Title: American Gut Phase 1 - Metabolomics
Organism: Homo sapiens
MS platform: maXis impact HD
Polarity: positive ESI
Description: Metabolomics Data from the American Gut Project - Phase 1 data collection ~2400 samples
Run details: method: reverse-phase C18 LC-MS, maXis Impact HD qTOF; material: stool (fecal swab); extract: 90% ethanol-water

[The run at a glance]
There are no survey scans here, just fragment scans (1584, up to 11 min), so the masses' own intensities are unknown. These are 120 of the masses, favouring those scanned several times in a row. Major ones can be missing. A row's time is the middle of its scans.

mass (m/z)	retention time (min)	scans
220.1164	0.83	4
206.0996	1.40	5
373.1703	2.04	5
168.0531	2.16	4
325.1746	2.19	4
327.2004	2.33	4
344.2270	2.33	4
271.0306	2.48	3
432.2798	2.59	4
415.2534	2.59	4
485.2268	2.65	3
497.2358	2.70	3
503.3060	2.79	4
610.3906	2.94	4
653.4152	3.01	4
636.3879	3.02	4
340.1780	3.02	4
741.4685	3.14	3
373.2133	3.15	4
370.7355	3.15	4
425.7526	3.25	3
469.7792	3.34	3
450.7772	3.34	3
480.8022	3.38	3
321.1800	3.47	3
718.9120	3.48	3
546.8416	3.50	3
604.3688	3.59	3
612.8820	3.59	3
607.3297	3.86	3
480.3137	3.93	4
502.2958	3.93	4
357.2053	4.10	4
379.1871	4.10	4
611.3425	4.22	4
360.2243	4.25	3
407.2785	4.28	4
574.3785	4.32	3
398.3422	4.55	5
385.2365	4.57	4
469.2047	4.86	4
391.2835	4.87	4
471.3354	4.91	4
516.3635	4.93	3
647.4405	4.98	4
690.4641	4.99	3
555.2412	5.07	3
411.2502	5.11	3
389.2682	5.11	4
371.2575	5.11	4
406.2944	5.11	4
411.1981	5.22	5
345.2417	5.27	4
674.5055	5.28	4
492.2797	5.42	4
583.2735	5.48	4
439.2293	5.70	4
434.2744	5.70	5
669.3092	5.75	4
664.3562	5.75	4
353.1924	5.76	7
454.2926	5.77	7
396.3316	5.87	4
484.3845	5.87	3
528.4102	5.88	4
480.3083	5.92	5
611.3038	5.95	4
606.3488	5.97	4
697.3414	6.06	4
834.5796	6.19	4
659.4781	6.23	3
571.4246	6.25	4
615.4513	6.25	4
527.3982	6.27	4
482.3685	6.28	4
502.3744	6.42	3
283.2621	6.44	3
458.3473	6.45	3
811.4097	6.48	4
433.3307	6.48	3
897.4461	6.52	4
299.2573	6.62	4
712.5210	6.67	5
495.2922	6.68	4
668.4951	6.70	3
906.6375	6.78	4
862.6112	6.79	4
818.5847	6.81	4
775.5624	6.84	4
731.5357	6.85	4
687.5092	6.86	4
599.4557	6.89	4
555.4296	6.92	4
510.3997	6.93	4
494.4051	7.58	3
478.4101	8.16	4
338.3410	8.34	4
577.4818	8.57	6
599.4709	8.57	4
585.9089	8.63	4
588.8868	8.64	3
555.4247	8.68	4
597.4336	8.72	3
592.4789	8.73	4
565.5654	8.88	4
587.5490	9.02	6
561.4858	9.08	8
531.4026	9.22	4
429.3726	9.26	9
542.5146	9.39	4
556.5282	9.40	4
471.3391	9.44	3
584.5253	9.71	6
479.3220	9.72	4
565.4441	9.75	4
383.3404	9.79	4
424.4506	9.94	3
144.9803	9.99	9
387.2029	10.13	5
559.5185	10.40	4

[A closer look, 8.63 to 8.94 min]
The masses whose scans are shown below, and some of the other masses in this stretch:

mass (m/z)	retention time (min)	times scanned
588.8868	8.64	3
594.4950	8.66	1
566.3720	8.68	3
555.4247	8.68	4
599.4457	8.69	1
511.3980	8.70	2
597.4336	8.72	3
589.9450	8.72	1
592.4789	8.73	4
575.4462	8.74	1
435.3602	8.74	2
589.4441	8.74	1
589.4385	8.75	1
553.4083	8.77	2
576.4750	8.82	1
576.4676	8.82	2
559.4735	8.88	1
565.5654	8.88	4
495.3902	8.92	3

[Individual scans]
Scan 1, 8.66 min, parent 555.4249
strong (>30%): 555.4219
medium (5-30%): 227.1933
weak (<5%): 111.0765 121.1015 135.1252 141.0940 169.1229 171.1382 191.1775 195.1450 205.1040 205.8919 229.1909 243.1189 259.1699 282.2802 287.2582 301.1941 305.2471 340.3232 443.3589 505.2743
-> Best ion formula, uncertain: C30H60NaO7+. A better scan would help confirm this.

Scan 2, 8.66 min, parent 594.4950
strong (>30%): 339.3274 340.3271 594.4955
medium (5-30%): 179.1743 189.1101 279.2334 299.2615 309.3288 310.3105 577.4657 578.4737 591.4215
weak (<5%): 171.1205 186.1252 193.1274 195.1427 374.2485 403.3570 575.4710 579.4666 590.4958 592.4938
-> Mass differences fit NH3 to 577.4657. Best ion formula, uncertain: C32H68NO8+. This ion alone may not settle the call.

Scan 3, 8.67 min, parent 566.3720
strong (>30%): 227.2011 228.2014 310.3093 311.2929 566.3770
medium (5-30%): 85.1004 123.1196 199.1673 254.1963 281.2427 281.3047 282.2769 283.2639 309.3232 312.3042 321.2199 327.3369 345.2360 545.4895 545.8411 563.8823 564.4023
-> Fragments with one fitting formula: 85.1004 C6H13+. Formula: undetermined. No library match.

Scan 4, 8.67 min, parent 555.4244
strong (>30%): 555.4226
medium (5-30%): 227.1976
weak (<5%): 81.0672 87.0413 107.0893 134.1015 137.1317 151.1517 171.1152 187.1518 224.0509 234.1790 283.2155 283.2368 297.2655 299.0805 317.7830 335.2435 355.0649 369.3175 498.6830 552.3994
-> Composition C30H60NaO7+; not identified further. A better scan would help confirm this.

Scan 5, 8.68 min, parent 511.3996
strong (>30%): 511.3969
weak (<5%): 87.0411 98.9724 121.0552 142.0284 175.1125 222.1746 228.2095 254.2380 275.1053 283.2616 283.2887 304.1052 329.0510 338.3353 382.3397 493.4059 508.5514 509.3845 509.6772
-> Best ion formula, uncertain: C28H56NaO6+. A better scan would help confirm this.

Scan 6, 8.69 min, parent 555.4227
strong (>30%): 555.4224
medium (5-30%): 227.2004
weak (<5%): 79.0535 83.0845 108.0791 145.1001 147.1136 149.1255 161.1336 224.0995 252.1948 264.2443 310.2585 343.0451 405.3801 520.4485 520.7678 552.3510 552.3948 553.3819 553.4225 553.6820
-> Composition C30H60NaO7+; not identified further. A better scan would help confirm this.

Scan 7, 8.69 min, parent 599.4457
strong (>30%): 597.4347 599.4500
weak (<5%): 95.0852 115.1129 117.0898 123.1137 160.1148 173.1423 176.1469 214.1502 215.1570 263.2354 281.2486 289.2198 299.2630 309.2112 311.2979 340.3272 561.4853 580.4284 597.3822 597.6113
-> Best ion formula, uncertain: C32H64NaO8+. This ion alone may not settle the call.

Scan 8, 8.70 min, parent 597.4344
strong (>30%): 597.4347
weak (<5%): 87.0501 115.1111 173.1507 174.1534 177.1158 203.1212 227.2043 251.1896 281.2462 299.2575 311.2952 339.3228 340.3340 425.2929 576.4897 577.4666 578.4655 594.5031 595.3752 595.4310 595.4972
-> Best ion formula, uncertain: C32H62NaO8+. This ion alone may not settle the call.

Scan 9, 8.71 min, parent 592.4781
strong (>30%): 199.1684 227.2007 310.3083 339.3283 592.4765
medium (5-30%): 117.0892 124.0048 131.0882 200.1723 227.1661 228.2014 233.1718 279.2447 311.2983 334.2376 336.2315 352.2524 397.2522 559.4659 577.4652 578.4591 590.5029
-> Best ion formula, uncertain: C32H66NO8+. Confidence 0.75.

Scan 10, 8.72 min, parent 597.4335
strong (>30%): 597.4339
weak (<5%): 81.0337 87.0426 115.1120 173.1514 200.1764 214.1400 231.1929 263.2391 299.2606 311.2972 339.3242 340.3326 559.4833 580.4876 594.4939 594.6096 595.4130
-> Best ion formula, uncertain: C32H62NaO8+. This ion alone may not settle the call.

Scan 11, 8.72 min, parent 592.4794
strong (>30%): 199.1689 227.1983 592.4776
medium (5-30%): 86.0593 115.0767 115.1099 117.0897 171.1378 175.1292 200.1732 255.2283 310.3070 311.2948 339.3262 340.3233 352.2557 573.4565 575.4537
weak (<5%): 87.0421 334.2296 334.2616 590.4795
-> Best ion formula, uncertain: C32H66NO8+. This ion alone may not settle the call. Confidence 0.75.

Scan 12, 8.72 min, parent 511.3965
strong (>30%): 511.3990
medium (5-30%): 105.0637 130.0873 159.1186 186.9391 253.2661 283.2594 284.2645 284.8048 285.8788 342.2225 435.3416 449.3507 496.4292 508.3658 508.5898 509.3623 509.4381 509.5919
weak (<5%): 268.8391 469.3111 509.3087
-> Best ion formula, uncertain: C28H56NaO6+. A better scan would help confirm this.

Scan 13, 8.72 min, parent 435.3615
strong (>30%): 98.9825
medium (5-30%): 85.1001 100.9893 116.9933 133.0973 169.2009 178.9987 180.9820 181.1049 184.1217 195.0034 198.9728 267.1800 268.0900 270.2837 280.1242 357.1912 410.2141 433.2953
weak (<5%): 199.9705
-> Composition C24H52O4P+; not identified further. A better scan would help confirm this. Some main peaks are unassigned, so the spectrum may be mixed.

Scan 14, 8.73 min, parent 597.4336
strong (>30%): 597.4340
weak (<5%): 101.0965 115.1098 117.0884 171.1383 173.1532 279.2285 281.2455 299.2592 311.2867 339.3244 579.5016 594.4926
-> Best ion formula, uncertain: C32H62NaO8+. This ion alone may not settle the call.

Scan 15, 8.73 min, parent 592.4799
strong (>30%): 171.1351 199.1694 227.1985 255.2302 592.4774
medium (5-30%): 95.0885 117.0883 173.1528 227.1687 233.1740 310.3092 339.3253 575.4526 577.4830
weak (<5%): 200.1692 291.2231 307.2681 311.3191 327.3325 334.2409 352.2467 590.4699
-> Best ion formula, uncertain: C32H66NO8+. This ion alone may not settle the call. Confidence 0.70.

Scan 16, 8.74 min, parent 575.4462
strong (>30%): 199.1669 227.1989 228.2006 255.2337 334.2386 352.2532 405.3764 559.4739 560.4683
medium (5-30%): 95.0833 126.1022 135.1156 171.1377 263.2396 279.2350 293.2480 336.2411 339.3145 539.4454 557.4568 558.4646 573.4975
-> Formula: undetermined. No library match.

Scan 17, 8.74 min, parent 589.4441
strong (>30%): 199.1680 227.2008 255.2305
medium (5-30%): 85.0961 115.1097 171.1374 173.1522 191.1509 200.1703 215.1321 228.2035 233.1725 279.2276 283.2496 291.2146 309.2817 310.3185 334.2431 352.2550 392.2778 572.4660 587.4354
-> Best ion formula, uncertain: C36H61O6+. A better scan would help confirm this. Confidence 0.76.

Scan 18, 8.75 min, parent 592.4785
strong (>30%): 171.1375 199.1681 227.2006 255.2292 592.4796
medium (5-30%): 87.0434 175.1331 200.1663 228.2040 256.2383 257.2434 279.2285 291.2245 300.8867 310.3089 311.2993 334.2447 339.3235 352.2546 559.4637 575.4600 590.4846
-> Best ion formula, uncertain: C32H66NO8+. This ion alone may not settle the call. Confidence 0.72.

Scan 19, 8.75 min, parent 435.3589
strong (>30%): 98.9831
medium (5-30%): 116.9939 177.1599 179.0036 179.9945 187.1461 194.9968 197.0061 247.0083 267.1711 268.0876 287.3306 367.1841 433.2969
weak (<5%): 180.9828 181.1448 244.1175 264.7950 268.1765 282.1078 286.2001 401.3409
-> [M+H]+ of C24H51O4P; best candidate, uncertain: Tris(2-ethylhexyl)phosphate, CCCCC(CC)COP(=O)(OCC(CC)CCCC)OCC(CC)CCCC. Confidence 0.63.
Structure candidates for C24H51O4P [M+H]+, most likely first:
  Tris(2-ethylhexyl)phosphate, CCCCC(CC)COP(=O)(OCC(CC)CCCC)OCC(CC)CCCC (63%)
  dodecyl dihexyl phosphate, CCCCCCCCCCCCOP(=O)(OCCCCCC)OCCCCCC (8%)
  trioctyl phosphate, CCCCCCCCOP(=O)(OCCCCCCCC)OCCCCCCCC (6%)
  didodecyl hydrogen phosphate, CCCCCCCCCCCCOP(=O)(O)OCCCCCCCCCCCC (3%)
  something else (20%)

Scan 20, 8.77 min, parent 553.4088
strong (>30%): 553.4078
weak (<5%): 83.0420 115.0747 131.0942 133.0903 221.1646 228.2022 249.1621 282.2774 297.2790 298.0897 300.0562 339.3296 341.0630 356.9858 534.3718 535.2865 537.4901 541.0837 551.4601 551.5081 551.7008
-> Best ion formula, uncertain: C30H58NaO7+. A better scan would help confirm this.

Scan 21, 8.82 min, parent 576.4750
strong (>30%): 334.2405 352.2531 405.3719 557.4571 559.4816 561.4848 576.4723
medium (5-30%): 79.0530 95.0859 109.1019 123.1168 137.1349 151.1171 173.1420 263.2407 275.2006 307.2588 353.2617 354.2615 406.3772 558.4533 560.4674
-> Fragments with one fitting formula: 123.1168 C9H15+, 109.1019 C8H13+, 95.0859 C7H11+. Formula: undetermined. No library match.

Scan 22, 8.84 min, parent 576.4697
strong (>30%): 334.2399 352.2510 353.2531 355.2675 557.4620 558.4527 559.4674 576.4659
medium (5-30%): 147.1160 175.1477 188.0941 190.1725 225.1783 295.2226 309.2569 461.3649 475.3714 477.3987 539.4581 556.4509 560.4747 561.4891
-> Fragments with one fitting formula: 147.1160 C11H15+. Formula: undetermined. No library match.

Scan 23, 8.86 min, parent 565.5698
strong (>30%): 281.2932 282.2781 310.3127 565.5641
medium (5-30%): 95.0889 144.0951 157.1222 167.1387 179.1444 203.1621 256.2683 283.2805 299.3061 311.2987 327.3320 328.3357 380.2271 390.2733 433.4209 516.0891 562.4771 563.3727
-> Best ion formula, uncertain: C36H73N2O2+. A better scan would help confirm this.

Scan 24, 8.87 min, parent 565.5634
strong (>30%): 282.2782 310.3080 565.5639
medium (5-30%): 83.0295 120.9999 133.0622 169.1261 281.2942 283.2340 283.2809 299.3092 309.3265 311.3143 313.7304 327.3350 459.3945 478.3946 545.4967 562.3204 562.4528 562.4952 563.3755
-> [M+H]+ of C36H72N2O2; probably N-[2-(hexadecanoylamino)ethyl]octadecanamide, CCCCCCCCCCCCCCCCCC(=O)NCCNC(=O)CCCCCCCCCCCCCCC or a near isomer. A better scan would help confirm this. Confidence 0.71.

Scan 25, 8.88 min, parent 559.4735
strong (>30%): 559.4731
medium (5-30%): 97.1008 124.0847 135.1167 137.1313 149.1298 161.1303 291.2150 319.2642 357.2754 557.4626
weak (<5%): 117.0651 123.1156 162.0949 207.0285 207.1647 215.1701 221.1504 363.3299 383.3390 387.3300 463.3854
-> Best ion formula, uncertain: C36H63O4+. A better scan would help confirm this.

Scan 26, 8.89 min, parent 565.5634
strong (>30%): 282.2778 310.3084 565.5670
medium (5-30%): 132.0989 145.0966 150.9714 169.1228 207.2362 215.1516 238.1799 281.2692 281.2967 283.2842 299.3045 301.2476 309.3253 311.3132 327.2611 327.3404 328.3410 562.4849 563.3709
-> Tentatively N-[2-(hexadecanoylamino)ethyl]octadecanamide, CCCCCCCCCCCCCCCCCC(=O)NCCNC(=O)CCCCCCCCCCCCCCC or a related isomer (C36H72N2O2, [M+H]+). A better scan would help confirm this. Confidence 0.61.

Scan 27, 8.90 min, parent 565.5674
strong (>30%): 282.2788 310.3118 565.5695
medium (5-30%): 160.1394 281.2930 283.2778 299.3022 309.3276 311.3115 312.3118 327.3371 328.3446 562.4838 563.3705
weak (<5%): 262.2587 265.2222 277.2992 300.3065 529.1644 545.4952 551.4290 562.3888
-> Composition C36H73N2O2+; not identified further. A better scan would help confirm this.

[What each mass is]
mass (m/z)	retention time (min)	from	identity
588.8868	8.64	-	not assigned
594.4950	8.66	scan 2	tentatively C32H68NO8+
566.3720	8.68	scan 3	not assigned
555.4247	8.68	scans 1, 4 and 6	tentatively C30H60NaO7+
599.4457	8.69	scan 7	tentatively C32H64NaO8+
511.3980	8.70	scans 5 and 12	tentatively C28H56NaO6+
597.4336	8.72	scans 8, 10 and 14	tentatively C32H62NaO8+
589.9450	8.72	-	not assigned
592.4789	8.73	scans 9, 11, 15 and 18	tentatively C32H66NO8+
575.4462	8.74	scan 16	not assigned
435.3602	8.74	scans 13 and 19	tentatively Tris(2-ethylhexyl)phosphate, C24H51O4P [M+H]+, usually a lab contaminant
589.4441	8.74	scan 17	tentatively C36H61O6+
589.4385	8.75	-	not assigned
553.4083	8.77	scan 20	tentatively C30H58NaO7+
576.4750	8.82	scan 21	not assigned
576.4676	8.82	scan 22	not assigned
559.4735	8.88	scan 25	tentatively C36H63O4+
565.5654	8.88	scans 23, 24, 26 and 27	likely N-[2-(hexadecanoylamino)ethyl]octadecanamide or an isomer, C36H72N2O2 [M+H]+, usually a lab contaminant
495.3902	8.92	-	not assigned